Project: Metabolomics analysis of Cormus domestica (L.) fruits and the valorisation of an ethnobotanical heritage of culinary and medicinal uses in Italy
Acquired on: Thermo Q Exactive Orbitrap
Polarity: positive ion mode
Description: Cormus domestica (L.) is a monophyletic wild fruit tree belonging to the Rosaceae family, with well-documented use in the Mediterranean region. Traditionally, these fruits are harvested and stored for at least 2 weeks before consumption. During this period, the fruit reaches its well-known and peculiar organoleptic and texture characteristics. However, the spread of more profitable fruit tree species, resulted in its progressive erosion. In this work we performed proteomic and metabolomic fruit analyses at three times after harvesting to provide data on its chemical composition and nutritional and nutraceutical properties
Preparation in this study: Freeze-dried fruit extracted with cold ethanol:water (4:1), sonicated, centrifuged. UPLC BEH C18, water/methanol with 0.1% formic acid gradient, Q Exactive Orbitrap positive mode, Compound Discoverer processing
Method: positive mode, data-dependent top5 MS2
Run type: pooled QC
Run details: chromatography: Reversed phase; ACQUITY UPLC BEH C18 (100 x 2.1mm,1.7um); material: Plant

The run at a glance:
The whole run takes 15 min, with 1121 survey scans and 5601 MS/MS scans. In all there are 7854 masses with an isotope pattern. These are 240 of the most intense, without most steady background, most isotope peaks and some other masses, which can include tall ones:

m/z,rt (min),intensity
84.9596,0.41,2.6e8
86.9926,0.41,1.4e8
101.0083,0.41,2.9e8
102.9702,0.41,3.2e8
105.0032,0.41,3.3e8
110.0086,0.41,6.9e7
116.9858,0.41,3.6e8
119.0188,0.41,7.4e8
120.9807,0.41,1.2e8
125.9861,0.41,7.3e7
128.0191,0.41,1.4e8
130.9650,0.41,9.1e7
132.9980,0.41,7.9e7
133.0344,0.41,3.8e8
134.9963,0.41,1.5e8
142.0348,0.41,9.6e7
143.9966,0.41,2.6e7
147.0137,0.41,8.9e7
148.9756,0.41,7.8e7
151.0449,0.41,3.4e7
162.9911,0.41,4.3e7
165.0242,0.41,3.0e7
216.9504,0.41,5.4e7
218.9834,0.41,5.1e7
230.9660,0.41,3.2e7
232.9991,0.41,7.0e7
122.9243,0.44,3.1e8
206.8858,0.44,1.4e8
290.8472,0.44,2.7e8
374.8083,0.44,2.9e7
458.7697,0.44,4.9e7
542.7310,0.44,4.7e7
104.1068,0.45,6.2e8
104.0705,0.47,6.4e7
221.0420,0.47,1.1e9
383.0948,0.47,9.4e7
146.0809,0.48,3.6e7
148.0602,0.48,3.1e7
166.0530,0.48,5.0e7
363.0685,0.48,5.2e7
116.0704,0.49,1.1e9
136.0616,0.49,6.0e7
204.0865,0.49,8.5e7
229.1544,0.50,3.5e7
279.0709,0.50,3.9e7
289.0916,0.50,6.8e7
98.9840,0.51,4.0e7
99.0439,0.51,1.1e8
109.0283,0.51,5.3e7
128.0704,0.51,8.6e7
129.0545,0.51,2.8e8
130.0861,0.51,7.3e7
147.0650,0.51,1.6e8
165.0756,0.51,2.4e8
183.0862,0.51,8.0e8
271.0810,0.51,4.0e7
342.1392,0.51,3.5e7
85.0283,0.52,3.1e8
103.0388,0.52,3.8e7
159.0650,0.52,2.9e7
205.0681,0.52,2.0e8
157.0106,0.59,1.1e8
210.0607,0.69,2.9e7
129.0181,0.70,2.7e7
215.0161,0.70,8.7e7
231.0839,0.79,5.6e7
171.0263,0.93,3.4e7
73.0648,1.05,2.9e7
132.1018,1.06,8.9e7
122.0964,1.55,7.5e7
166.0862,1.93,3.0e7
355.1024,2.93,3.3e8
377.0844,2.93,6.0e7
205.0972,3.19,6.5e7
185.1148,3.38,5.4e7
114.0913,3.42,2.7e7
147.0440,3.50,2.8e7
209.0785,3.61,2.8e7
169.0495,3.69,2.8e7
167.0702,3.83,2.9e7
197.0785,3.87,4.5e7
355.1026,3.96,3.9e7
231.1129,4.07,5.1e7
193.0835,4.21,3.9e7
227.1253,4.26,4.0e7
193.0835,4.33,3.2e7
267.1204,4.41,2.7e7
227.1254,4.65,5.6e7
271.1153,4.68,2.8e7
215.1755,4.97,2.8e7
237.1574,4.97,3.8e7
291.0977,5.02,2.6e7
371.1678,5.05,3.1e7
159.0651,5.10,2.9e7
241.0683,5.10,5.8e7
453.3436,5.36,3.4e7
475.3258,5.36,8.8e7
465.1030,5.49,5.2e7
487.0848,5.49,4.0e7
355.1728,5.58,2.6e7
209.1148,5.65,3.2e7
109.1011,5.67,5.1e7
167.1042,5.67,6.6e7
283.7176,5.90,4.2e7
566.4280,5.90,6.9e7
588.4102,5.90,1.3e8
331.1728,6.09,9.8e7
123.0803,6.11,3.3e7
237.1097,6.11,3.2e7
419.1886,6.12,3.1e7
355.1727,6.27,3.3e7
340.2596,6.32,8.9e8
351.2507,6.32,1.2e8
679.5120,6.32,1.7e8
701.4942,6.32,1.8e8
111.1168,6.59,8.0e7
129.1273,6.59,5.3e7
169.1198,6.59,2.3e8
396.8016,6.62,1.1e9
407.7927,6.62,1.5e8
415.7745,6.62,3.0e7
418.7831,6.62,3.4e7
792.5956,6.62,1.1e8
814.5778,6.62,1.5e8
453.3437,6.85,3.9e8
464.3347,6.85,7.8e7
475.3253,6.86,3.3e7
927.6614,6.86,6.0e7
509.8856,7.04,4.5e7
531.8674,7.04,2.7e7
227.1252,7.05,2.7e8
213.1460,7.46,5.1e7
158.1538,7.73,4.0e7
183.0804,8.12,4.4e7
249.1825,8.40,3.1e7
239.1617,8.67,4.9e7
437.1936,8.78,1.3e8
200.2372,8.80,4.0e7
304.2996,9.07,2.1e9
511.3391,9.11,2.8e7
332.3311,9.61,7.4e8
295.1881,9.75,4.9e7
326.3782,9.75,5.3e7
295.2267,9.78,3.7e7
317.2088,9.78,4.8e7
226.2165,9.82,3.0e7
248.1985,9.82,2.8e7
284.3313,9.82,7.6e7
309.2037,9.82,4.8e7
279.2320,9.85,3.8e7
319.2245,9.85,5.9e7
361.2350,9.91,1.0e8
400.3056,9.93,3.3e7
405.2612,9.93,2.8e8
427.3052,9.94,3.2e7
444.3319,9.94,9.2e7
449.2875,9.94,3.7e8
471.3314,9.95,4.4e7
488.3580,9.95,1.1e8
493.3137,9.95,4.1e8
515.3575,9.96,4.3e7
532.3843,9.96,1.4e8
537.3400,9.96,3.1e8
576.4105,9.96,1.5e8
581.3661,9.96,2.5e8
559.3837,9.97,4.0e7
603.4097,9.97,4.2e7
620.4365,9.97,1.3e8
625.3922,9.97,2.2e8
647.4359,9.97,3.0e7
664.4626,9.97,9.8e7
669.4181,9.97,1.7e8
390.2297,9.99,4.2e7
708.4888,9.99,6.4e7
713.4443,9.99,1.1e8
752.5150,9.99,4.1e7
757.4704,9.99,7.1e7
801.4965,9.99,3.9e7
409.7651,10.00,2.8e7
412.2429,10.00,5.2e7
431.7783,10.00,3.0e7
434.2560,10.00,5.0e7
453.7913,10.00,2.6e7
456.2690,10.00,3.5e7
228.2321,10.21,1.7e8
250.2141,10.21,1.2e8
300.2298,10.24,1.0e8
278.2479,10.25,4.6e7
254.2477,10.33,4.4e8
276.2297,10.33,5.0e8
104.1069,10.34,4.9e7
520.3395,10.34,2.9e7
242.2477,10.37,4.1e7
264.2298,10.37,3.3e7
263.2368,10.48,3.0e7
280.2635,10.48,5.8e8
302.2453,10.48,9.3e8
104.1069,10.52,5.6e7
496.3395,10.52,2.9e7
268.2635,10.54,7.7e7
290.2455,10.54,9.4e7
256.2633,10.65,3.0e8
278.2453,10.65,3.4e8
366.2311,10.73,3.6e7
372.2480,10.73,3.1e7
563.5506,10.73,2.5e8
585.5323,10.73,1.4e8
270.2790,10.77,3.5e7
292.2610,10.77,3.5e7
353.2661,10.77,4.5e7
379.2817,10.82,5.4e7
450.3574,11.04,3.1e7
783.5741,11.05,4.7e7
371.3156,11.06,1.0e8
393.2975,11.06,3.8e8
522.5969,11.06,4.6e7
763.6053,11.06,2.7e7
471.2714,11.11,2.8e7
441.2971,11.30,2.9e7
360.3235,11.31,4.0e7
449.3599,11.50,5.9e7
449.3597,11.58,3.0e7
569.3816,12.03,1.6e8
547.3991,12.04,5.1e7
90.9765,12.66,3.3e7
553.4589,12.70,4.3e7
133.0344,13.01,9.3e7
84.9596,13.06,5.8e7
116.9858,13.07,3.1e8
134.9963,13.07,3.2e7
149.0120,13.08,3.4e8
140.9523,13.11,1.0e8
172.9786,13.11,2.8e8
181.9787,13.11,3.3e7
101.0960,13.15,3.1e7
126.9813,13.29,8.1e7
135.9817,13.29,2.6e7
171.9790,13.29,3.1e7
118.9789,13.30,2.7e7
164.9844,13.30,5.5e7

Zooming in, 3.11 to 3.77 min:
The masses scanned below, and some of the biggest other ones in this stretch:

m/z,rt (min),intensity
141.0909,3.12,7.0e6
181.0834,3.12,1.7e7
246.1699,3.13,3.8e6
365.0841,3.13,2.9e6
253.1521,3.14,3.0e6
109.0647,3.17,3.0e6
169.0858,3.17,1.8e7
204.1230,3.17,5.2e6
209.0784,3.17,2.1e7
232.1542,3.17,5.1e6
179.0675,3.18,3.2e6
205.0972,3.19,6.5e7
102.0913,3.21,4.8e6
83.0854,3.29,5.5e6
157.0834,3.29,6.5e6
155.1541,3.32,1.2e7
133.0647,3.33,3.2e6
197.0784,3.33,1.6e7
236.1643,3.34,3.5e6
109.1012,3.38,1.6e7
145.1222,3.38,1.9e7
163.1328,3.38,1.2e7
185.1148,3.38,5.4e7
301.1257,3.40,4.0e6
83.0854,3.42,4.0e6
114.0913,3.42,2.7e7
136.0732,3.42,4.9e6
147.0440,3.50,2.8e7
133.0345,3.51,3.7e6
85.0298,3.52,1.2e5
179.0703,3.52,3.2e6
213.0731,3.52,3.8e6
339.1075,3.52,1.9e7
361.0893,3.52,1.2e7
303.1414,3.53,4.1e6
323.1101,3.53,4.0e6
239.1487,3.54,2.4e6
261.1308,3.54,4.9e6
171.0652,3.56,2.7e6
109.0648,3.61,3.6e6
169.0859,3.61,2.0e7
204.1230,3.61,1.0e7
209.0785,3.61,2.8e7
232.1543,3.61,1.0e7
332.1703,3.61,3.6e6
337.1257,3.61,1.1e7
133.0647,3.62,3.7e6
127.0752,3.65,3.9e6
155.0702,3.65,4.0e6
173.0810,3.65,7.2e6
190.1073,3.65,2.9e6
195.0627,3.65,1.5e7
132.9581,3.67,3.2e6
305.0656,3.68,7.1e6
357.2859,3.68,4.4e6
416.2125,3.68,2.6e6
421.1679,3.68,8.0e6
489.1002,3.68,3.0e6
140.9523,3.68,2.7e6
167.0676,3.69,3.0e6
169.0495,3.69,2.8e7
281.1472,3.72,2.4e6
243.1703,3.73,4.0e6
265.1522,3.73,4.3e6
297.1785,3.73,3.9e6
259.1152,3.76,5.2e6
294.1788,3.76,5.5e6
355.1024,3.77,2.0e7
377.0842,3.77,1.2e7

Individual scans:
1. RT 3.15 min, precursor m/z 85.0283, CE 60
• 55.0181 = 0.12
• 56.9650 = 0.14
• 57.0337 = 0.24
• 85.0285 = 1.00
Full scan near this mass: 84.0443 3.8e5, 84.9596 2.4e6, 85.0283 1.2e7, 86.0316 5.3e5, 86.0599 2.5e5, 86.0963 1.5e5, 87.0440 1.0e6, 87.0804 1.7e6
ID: Ion formula C4H5O2+; adduct and structure open. Confidence 0.99.
Peaks:
85.0285 precursor
57.0337 C3H5O+
55.0181 C3H3O+

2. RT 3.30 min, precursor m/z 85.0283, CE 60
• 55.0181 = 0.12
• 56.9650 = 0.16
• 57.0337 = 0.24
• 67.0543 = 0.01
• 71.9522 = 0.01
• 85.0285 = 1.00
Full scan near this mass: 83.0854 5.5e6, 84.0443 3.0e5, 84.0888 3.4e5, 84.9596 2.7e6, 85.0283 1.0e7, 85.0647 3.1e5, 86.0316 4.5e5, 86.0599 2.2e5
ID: Ion formula C4H5O2+; adduct and structure open. Confidence 0.99.
Peaks:
85.0285 precursor
57.0337 C3H5O+
55.0181 C3H3O+

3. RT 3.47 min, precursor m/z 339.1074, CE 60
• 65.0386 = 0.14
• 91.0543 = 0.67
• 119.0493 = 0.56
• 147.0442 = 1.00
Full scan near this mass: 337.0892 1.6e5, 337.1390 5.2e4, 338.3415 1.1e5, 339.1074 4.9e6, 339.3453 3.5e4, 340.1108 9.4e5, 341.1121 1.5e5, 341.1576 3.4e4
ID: [M+H]+ of C16H18O8; a weak lead is 4-P-Coumaroylquinic acid, O=C(C=Cc1ccc(O)cc1)OC1C(O)CC(O)(C(=O)O)CC1O or something close to it. Confidence 0.56.
Peaks:
147.0442 C9H7O2+
119.0493 C8H7O+
91.0543 C7H7+
65.0386 C5H5+

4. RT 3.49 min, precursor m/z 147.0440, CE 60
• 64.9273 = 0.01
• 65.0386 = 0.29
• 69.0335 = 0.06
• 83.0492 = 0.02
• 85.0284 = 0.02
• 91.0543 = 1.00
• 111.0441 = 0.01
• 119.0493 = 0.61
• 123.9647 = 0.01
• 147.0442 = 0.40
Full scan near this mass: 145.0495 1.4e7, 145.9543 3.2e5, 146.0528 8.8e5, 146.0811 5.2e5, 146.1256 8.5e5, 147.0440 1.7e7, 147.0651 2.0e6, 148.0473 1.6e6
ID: Comes out with scan 3, whose fragments include this mass, so it may be a piece formed before the scan. Without that clue: Ion formula C9H7O2+; adduct and structure open. Possibly formed in the source. Confidence 1.00.
Peaks:
147.0442 precursor
119.0493 C8H7O+
91.0543 C7H7+
65.0386 C5H5+

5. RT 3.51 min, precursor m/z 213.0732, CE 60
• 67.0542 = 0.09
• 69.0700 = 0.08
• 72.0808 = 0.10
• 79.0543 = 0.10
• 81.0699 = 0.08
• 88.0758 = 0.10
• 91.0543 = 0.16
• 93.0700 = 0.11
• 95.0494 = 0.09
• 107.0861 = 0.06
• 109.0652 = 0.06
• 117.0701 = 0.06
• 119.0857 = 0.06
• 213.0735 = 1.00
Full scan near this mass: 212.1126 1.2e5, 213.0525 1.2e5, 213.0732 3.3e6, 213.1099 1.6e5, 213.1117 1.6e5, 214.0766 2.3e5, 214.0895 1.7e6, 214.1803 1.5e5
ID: Ion formula C8H14NaO5+; adduct and structure open. This ion alone may not settle the call. Confidence 0.95.
Peaks:
213.0735 precursor
109.0652 C7H9O+
95.0494 C6H7O+
93.0700 C7H9+
91.0543 C7H7+
81.0699 C6H9+
79.0543 C6H7+
69.0700 C5H9+
67.0542 C5H7+

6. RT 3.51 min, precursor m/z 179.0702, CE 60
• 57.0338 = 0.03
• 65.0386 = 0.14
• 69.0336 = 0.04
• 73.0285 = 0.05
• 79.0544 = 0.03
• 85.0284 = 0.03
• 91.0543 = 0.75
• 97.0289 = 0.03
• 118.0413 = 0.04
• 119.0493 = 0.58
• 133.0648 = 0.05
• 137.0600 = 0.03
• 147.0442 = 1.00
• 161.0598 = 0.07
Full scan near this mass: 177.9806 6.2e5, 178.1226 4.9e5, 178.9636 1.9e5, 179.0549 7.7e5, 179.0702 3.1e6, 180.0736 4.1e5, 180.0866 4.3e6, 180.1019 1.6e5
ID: [M+H]+ of C10H10O3; best candidate, uncertain: Methyl 4-hydroxycinnamate, COC(=O)C=Cc1ccc(O)cc1. Confidence 0.67.
Peaks:
161.0598 C10H9O2+
147.0442 C9H7O2+
133.0648 C9H9O+
119.0493 C8H7O+
91.0543 C7H7+
73.0285 C3H5O2+
69.0336 C4H5O+
65.0386 C5H5+
Possible structures for C10H10O3 [M+H]+ (probability):
Methyl 4-hydroxycinnamate, COC(=O)C=Cc1ccc(O)cc1: 0.67
something else: 0.33

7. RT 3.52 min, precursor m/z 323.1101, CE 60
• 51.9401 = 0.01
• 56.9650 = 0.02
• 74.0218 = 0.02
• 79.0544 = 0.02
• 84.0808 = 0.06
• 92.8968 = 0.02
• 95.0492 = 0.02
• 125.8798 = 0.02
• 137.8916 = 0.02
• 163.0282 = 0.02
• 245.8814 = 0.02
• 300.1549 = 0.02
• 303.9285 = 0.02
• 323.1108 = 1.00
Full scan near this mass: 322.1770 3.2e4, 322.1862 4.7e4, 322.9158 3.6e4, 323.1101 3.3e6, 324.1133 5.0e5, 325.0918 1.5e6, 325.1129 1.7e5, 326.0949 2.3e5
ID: Small ions: 95.0492 C6H7O+, 84.0808 C5H10N+, 79.0544 C6H7+. Commonly read as 84.0808 (lysine or pipecolate immonium), though other structures fit. Formula: undetermined. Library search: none.

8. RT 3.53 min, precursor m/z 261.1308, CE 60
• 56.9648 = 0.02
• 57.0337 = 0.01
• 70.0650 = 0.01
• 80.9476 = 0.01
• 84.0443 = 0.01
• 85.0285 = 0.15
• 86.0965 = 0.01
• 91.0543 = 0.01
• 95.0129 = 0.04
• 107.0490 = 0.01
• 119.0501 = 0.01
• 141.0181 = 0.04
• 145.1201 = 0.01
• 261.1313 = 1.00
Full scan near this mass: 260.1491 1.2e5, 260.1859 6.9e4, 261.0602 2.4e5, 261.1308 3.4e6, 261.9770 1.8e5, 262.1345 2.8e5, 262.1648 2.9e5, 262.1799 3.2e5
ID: Ion formula probably C10H22NaO6+. Confidence 0.50.
Peaks:
261.1313 precursor
119.0501 C8H7O+
107.0490 C7H7O+
95.0129 C5H3O2+
91.0543 C7H7+
85.0285 C4H5O2+
57.0337 C3H5O+

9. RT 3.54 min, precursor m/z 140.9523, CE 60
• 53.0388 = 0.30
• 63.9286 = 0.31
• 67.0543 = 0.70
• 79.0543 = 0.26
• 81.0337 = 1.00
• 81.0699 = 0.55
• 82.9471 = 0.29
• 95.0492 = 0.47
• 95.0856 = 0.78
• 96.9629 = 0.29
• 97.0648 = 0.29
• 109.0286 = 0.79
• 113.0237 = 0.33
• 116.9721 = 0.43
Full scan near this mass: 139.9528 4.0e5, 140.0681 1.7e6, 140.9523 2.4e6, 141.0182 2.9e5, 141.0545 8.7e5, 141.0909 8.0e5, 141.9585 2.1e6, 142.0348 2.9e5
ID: Formula: undetermined. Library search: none. The spectrum may be mixed.

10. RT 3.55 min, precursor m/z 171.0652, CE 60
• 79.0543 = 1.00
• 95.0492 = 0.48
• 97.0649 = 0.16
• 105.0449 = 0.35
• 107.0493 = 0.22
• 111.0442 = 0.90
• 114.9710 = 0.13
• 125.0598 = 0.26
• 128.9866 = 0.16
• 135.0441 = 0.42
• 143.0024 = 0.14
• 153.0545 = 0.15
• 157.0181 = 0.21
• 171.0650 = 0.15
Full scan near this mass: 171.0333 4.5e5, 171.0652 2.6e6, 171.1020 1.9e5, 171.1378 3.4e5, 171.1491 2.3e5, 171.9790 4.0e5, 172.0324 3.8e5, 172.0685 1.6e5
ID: Ion C8H11O4+, likely [M+H]+ of C8H10O4; structure open. Confidence 0.92.
Peaks:
171.0650 precursor
153.0545 C8H9O3+
135.0441 C8H7O2+
125.0598 C7H9O2+
111.0442 C6H7O2+
107.0493 C7H7O+
97.0649 C6H9O+
95.0492 C6H7O+
79.0543 C6H7+

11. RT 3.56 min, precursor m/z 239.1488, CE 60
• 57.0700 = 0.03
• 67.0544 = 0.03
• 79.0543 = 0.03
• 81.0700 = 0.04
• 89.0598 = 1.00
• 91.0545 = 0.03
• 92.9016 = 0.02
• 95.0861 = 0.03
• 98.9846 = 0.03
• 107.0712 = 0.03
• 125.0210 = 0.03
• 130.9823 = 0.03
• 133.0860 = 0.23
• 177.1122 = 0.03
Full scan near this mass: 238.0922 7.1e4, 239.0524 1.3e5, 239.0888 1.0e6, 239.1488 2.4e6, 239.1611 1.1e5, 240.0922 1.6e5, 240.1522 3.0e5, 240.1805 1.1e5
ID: [M+H]+ of C10H22O6, probably pentaethylene glycol, OCCOCCOCCOCCOCCO. Confidence 0.88. Likely class: Organooxygen compounds.
Peaks:
133.0860 C6H13O3+
89.0598 C4H9O2+
81.0700 C6H9+
Possible structures for C10H22O6 [M+H]+ (probability):
pentaethylene glycol, OCCOCCOCCOCCOCCO: 0.88
something else: 0.12

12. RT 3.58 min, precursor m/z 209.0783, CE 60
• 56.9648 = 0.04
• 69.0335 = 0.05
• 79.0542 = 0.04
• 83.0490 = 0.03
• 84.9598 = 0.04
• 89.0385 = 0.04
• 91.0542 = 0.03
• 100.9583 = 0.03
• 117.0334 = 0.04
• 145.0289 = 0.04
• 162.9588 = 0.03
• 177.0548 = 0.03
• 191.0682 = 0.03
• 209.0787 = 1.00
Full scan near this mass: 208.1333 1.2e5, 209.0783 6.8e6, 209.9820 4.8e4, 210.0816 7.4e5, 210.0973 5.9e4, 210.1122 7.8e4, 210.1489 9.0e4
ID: Precursor loses H2O to 191.0682. Small ions: 83.0490 C5H7O+, 79.0542 C6H7+, 69.0335 C4H5O+. Formula: undetermined. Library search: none.

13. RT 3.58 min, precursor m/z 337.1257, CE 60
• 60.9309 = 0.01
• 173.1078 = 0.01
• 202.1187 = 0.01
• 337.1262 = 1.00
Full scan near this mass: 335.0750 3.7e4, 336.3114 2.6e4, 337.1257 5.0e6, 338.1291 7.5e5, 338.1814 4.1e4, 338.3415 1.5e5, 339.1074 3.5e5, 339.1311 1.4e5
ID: Ion formula C15H22NaO7+; adduct and structure open. This ion alone may not settle the call.

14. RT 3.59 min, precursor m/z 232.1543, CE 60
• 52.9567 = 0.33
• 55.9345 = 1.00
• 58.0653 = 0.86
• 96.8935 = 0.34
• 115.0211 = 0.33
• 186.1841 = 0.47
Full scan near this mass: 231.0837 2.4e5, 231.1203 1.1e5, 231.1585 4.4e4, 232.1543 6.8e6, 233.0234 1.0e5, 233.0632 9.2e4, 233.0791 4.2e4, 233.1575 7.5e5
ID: Ion formula probably C11H22NO4+. This scan alone may not settle the call. Much of the strong signal is not assigned to this ion.

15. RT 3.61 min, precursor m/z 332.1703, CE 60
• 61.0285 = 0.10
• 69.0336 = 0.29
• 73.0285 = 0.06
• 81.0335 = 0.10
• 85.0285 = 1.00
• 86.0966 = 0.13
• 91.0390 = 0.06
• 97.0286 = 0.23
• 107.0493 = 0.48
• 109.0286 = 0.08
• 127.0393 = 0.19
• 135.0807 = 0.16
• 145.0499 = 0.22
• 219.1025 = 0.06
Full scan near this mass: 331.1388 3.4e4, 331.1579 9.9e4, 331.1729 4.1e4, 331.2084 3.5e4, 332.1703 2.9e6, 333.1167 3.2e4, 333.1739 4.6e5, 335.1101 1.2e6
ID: Ion formula C15H26NO7+; adduct and structure open. Confidence 1.00.
Peaks:
219.1025 C13H15O3+
145.0499 C6H9O4+
135.0807 C9H11O+
127.0393 C6H7O3+
109.0286 C6H5O2+
107.0493 C7H7O+
97.0286 C5H5O2+
91.0390 C3H7O3+
85.0285 C4H5O2+
81.0335 C5H5O+
73.0285 C3H5O2+
69.0336 C4H5O+
61.0285 C2H5O2+

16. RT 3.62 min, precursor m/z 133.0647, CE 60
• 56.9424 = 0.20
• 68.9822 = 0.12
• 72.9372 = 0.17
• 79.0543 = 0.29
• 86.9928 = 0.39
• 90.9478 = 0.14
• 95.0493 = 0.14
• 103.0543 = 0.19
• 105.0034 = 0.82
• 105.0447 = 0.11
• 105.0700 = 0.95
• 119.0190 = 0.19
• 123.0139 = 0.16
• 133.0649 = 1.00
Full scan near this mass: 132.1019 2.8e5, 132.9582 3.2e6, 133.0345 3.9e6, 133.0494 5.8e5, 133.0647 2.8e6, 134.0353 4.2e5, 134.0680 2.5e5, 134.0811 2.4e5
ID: Ion formula C9H9O+; adduct and structure open. The spectrum may be mixed.

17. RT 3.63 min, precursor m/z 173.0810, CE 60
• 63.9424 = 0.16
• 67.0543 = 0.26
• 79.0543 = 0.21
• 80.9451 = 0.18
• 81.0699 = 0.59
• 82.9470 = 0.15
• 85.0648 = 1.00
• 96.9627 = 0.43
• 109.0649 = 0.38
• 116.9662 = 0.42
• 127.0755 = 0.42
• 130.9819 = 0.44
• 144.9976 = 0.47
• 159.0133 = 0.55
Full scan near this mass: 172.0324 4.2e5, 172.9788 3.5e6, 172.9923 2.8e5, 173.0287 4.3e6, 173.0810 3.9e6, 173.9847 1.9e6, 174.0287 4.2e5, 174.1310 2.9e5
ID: Ion formula probably C8H13O4+. Confidence 0.56. The spectrum may be mixed.
Peaks:
127.0755 C7H11O2+
109.0649 C7H9O+
85.0648 C5H9O+
81.0699 C6H9+
79.0543 C6H7+
67.0543 C5H7+

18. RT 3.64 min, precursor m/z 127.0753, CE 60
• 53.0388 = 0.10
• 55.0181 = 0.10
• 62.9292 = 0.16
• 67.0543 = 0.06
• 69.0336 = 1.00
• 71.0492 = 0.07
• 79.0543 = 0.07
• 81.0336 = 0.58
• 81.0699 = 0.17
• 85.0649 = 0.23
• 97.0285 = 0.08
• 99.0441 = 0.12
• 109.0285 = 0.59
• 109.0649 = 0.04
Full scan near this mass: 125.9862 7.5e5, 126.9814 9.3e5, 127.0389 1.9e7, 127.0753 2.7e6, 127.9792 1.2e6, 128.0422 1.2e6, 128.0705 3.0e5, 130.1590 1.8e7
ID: Ion C7H11O2+, likely [M+H]+ of C7H10O2; structure open. Confidence 0.84. The spectrum may be mixed.
Peaks:
99.0441 C5H7O2+
97.0285 C5H5O2+
85.0649 C5H9O+
81.0699 C6H9+
81.0336 C5H5O+
79.0543 C6H7+
71.0492 C4H7O+
69.0336 C4H5O+
67.0543 C5H7+
55.0181 C3H3O+
53.0388 C4H5+
Possible structures for C7H10O2 [M+H]+ (probability):
2-(Ethoxymethyl)furan, CCOCc1ccco1: 0.14
6-oxohept-3-enal, CC(=O)CC=CCC=O: 0.14
4-hydroxyhepta-3,5-dien-2-one, CC=CC(O)=CC(C)=O: 0.12
something else: 0.60

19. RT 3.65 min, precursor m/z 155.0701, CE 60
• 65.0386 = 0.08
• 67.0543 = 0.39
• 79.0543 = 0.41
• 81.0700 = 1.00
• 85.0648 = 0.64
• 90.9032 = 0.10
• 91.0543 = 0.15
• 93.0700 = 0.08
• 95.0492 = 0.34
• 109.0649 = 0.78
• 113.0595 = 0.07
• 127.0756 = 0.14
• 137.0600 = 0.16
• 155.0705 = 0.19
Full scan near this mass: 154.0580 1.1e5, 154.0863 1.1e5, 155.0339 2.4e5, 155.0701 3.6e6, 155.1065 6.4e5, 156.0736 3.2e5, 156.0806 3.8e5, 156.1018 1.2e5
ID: Comes out with scan 17, and together they fit one molecule, C8H12O4, as [M+H]+ there and [M+H-H2O]+ here. That would make the ion C8H11O3+.
Peaks:
155.0705 precursor
137.0600 C8H9O2+
127.0756 C7H11O2+
113.0595 C6H9O2+
109.0649 C7H9O+
95.0492 C6H7O+
93.0700 C7H9+
91.0543 C7H7+
85.0648 C5H9O+
81.0700 C6H9+
79.0543 C6H7+
67.0543 C5H7+
65.0386 C5H5+

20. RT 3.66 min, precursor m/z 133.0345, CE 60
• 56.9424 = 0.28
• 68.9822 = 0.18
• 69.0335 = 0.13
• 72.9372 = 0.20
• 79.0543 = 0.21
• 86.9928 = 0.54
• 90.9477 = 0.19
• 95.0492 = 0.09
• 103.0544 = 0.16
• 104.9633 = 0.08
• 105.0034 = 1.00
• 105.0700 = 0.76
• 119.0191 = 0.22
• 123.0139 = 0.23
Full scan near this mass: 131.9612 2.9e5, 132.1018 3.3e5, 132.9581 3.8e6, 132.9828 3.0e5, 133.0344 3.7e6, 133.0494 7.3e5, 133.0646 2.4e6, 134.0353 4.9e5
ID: Probably not a sample metabolite as such: magnesium adduct ion, MgC3H9O4+. Confidence 0.97. The spectrum may be mixed.

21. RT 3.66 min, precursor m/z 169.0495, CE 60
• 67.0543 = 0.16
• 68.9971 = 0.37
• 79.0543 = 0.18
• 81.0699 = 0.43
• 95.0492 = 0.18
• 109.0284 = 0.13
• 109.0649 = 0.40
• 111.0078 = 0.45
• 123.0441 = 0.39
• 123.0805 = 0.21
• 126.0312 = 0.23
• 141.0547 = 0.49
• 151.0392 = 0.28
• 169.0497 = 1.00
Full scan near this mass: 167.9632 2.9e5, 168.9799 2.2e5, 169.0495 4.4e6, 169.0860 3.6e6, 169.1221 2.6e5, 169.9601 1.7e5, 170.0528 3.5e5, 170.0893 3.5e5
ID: Ion formula C8H9O4+; adduct and structure open. Confidence 1.00.
Peaks:
169.0497 precursor
151.0392 C8H7O3+
141.0547 C7H9O3+
126.0312 C6H6O3+•
123.0441 C7H7O2+
111.0078 C5H3O3+
109.0284 C6H5O2+
95.0492 C6H7O+
81.0699 C6H9+
79.0543 C6H7+
68.9971 C3HO2+
67.0543 C5H7+

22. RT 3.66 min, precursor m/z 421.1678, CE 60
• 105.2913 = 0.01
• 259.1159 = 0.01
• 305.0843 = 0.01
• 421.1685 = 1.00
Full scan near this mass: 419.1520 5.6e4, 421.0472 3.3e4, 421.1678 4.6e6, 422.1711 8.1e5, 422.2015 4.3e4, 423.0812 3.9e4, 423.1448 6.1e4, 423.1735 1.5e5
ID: Ion formula probably C16H30NaO11+. Confidence 0.90.
Peaks:
421.1685 precursor
305.0843 C10H18NaO9+
259.1159 C10H20NaO6+
Possible structures for C16H30O11 [M+Na]+ (probability):
CCCCOC1OC(CO)C(OC2OC(CO)C(O)C(O)C2O)C(O)C1O: 0.05
CC(C)(C)C(=O)C(O)C(O)C(OC1OC(CO)C(O)C(O)C1O)C(O)CO: 0.05
something else: 0.90

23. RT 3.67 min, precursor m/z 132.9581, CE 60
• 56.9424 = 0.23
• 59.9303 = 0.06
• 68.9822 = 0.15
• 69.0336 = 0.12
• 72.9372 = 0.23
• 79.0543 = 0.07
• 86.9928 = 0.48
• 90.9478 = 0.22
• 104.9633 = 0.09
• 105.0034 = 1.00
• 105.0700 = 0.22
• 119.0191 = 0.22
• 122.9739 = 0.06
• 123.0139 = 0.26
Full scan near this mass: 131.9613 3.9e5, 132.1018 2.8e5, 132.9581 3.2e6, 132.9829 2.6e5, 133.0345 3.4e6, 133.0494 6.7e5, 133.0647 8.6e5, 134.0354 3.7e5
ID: Probably not a sample metabolite as such: iron adduct ion, FeC2H5O3+. This scan alone may not settle the call. Confidence 0.95. The spectrum may be mixed.

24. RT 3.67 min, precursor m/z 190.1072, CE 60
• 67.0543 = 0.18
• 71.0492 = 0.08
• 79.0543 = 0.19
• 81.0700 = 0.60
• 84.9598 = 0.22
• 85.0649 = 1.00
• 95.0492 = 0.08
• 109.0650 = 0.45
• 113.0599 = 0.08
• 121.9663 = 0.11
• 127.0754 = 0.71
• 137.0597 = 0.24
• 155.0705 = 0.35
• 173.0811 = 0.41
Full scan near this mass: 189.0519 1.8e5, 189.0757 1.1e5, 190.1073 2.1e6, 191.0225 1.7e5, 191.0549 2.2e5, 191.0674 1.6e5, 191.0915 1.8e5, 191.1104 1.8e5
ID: Comes out with scan 17, and the two masses fit one molecule, C8H12O4, as [M+H]+ there and [M+NH4]+ here. The ion is then C8H16NO4+.
Peaks:
173.0811 C8H13O4+
155.0705 C8H11O3+
137.0597 C8H9O2+
127.0754 C7H11O2+
113.0599 C6H9O2+
109.0650 C7H9O+
95.0492 C6H7O+
85.0649 C5H9O+
81.0700 C6H9+
79.0543 C6H7+
71.0492 C4H7O+
67.0543 C5H7+

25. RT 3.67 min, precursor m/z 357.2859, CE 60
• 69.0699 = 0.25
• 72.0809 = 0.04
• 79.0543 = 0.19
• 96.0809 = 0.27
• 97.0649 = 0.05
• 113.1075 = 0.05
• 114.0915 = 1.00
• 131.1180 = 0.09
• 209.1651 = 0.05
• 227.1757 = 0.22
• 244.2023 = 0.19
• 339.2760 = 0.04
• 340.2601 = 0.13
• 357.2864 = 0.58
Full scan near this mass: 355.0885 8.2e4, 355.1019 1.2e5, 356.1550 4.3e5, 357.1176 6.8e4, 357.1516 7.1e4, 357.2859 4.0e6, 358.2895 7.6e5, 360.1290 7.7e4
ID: Ion C18H37N4O3+, likely [M+H]+ of C18H36N4O3; structure open. Confidence 0.95.
Peaks:
357.2864 precursor
340.2601 C18H34N3O3+
339.2760 C18H35N4O2+
244.2023 C12H26N3O2+
227.1757 C12H23N2O2+
209.1651 C12H21N2O+
131.1180 C6H15N2O+
114.0915 C6H12NO+
113.1075 C6H13N2+
97.0649 C6H9O+
96.0809 C6H10N+
79.0543 C6H7+
72.0809 C4H10N+
69.0699 C5H9+
Possible structures for C18H36N4O3 [M+H]+ (probability):
NCCCCCC(=O)NCCCCCC(=O)NCCCCCC(N)=O (in silico): 0.21
something else: 0.79

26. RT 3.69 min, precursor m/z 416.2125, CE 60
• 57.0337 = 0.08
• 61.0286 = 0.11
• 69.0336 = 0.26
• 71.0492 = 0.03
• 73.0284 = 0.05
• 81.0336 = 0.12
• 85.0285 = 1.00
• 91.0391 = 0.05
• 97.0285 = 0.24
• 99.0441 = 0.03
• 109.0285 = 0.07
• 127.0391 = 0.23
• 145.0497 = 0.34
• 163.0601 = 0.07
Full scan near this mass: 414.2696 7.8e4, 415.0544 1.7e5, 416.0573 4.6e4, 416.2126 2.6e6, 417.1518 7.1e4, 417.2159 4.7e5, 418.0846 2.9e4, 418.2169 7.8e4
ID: [M+NH4]+ of C16H30O11; a weak lead is CCCCOC1OC(CO)C(OC2OC(CO)C(O)C(O)C2O)C(O)C1O or something close to it. Confidence 0.52.
Peaks:
163.0601 C6H11O5+
145.0497 C6H9O4+
127.0391 C6H7O3+
109.0285 C6H5O2+
97.0285 C5H5O2+
91.0391 C3H7O3+
85.0285 C4H5O2+
81.0336 C5H5O+
73.0284 C3H5O2+
69.0336 C4H5O+
61.0286 C2H5O2+
57.0337 C3H5O+
Possible structures for C16H30O11 [M+NH4]+ (probability):
CCCCOC1OC(CO)C(OC2OC(CO)C(O)C(O)C2O)C(O)C1O: 0.34
something else: 0.66

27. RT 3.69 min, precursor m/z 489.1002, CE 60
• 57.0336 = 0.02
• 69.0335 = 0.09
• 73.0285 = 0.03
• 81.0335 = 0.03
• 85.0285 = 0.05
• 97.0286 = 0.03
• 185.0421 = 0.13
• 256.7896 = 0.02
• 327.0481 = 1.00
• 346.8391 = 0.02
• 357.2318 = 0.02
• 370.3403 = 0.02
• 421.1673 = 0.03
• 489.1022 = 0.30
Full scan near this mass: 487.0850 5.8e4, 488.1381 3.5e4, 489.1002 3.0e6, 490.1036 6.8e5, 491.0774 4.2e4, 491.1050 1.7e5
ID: Ion C21H22NaO12+, likely [M+Na]+ of C21H22O12; structure open. Confidence 0.95.
Peaks:
489.1022 precursor
327.0481 C15H12NaO7+
185.0421 C6H10NaO5+
85.0285 C4H5O2+
69.0335 C4H5O+

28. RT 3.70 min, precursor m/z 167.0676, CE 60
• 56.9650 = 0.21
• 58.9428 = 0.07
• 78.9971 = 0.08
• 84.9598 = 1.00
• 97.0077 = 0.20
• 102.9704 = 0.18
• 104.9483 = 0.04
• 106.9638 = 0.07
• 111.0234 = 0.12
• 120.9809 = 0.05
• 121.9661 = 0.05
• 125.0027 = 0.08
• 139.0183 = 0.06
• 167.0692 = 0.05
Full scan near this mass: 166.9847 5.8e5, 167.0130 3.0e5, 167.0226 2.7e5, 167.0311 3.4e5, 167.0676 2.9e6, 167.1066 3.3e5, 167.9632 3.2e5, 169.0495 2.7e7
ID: Ion formula C7H12NaO3+; adduct and structure open. This ion alone may not settle the call. Much of the strong signal is not assigned to this ion.

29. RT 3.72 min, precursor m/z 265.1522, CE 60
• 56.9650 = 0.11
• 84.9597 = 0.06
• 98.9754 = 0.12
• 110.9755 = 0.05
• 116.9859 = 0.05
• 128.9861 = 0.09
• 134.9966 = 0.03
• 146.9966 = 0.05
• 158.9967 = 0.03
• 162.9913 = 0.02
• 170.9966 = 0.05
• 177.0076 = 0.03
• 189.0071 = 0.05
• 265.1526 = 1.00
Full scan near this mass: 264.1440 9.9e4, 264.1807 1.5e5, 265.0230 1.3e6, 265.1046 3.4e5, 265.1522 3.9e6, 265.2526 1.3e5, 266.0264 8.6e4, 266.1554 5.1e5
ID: Ion formula C12H22N2NaO3+; adduct and structure open. This ion alone may not settle the call.

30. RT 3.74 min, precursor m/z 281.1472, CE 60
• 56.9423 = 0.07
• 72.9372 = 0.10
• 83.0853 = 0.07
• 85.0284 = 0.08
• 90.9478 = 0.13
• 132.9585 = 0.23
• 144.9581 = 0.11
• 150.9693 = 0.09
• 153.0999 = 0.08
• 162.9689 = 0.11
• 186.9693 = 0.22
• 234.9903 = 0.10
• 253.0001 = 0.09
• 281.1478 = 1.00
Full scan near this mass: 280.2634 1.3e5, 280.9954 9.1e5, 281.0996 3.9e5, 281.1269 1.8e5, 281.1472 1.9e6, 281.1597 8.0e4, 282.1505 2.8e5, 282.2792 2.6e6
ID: Small ions: 85.0284 C4H5O2+, 83.0853 C6H11+. Formula: undetermined. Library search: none.

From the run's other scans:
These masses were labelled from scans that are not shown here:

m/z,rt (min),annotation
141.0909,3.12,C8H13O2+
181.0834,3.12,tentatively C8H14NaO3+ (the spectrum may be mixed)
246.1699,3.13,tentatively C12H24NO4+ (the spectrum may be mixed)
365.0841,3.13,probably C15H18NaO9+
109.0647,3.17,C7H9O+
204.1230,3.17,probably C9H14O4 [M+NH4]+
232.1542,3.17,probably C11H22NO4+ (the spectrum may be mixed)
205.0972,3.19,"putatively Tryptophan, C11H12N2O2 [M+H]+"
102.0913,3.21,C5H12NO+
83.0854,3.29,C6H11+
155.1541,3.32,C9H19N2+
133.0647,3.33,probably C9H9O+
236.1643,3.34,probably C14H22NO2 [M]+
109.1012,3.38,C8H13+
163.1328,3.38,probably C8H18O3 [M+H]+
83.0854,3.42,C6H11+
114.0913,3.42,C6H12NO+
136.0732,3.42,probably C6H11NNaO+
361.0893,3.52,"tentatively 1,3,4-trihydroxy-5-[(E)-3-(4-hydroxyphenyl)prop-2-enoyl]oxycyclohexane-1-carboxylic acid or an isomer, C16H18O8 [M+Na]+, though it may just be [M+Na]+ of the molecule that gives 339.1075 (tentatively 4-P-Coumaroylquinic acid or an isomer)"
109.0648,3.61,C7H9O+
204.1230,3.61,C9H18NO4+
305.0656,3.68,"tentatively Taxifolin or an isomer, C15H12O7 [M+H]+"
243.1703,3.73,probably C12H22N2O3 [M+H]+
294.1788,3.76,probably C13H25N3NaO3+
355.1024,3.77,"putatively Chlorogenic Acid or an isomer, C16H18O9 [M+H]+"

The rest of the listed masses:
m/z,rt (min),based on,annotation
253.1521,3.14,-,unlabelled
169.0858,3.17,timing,probably [M+H-H2O]+ of the molecule that gives 204.1230 (C9H14O4)
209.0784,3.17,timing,probably [M+Na]+ of the molecule that gives 204.1230 (C9H14O4)
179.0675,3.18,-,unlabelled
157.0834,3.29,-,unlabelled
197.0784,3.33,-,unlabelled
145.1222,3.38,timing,probably [M+H-H2O]+ of the molecule that gives 163.1328 (C8H18O3)
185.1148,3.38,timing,probably [M+Na]+ of the molecule that gives 163.1328 (C8H18O3)
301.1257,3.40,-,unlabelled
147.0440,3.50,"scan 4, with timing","C9H7O2+, probably an in-source fragment of the molecule that gives 339.1075 (tentatively 4-P-Coumaroylquinic acid or an isomer)"
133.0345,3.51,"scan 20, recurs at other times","probably a magnesium adduct ion (perhaps background, or a peak's tail)"
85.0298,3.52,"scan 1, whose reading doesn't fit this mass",unlabelled
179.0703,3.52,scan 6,"tentatively Methyl 4-hydroxycinnamate, C10H10O3 [M+H]+"
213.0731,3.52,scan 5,probably C8H14NaO5+
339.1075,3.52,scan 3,"tentatively 4-P-Coumaroylquinic acid or an isomer, C16H18O8 [M+H]+"
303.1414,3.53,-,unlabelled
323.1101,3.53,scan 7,unlabelled
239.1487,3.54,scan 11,"likely pentaethylene glycol, C10H22O6 [M+H]+, usually a lab contaminant"
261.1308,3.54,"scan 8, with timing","probably [M+Na]+ of the molecule that gives 239.1487 (likely pentaethylene glycol), usually a lab contaminant"
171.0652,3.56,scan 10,probably C8H10O4 [M+H]+
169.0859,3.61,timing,probably [M+H-H2O]+ of the molecule that gives 204.1230 (C9H14O4)
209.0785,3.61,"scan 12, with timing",probably [M+Na]+ of the molecule that gives 204.1230 (C9H14O4)
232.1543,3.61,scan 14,tentatively C11H22NO4+ (the spectrum may be mixed)
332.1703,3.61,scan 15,C15H26NO7+
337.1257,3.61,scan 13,probably C15H22NaO7+
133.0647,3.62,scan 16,probably C9H9O+ (the spectrum may be mixed)
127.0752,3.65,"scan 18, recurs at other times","probably C7H10O2 [M+H]+ (the spectrum may be mixed) (perhaps background, or a peak's tail)"
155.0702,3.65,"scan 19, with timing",probably [M+H-H2O]+ of the molecule that gives 173.0810 (tentatively C8H12O4)
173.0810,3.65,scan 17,"tentatively C8H13O4+ (the spectrum may be mixed), which with 195.0627, 190.1073 and 155.0702 fits [M+H]+ of C8H12O4"
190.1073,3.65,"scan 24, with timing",probably [M+NH4]+ of the molecule that gives 173.0810 (tentatively C8H12O4)
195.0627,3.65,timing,probably [M+Na]+ of the molecule that gives 173.0810 (tentatively C8H12O4)
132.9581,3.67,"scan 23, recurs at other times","probably an iron adduct ion (perhaps background, or a peak's tail)"
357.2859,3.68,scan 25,probably C18H36N4O3 [M+H]+
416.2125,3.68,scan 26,"tentatively CCCCOC1OC(CO)C(OC2OC(CO)C(O)C(O)C2O)C(O)C1O or an isomer, C16H30O11 [M+NH4]+"
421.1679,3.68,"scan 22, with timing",probably [M+Na]+ of the molecule that gives 416.2125 (tentatively CCCCOC1OC(CO)C(OC2OC(CO)C(O)C(O)C2O)C(O)C1O or an isomer)
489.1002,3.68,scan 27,probably C21H22O12 [M+Na]+
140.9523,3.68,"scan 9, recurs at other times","unlabelled (perhaps background, or a peak's tail)"
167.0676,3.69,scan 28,probably C7H12NaO3+ (the spectrum may be mixed)
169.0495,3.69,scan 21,C8H9O4+
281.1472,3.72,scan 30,unlabelled
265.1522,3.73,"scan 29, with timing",probably [M+Na]+ of the molecule that gives 243.1703 (C12H22N2O3)
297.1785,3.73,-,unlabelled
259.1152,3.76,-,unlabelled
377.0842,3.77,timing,probably [M+Na]+ of the molecule that gives 355.1024 (putatively Chlorogenic Acid or an isomer)

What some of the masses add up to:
- At 3.17 min, 3 masses probably come from one molecule, C9H14O4: 204.1230 [M+NH4]+, 209.0784 [M+Na]+ and 169.0858 [M+H-H2O]+.
- At 3.38 min, 3 masses probably come from one molecule, C8H18O3: 163.1328 [M+H]+, 185.1148 [M+Na]+ and 145.1222 [M+H-H2O]+.
- At 3.52 min, 2 masses probably come from one molecule, tentatively 4-P-Coumaroylquinic acid or an isomer (C16H18O8): 339.1075 [M+H]+ and 147.0440 fragment.
- At 3.54 min, 2 masses probably come from one molecule, likely pentaethylene glycol (C10H22O6), usually a lab contaminant: 239.1487 [M+H]+ and 261.1308 [M+Na]+.
- At 3.61 min, 3 masses probably come from one molecule, C9H14O4: 204.1230 [M+NH4]+, 209.0785 [M+Na]+ and 169.0859 [M+H-H2O]+.
- At 3.65 min, 4 masses probably come from one molecule, C8H12O4: 173.0810 [M+H]+, 195.0627 [M+Na]+, 190.1073 [M+NH4]+ and 155.0702 [M+H-H2O]+.
- At 3.68 min, 2 masses probably come from one molecule, tentatively CCCCOC1OC(CO)C(OC2OC(CO)C(O)C(O)C2O)C(O)C1O or an isomer (C16H30O11): 416.2125 [M+NH4]+ and 421.1679 [M+Na]+.
- At 3.73 min, 2 masses probably come from one molecule, C12H22N2O3: 243.1703 [M+H]+ and 265.1522 [M+Na]+.
- At 3.77 min, 2 masses probably come from one molecule, putatively Chlorogenic Acid or an isomer (C16H18O9): 355.1024 [M+H]+ and 377.0842 [M+Na]+.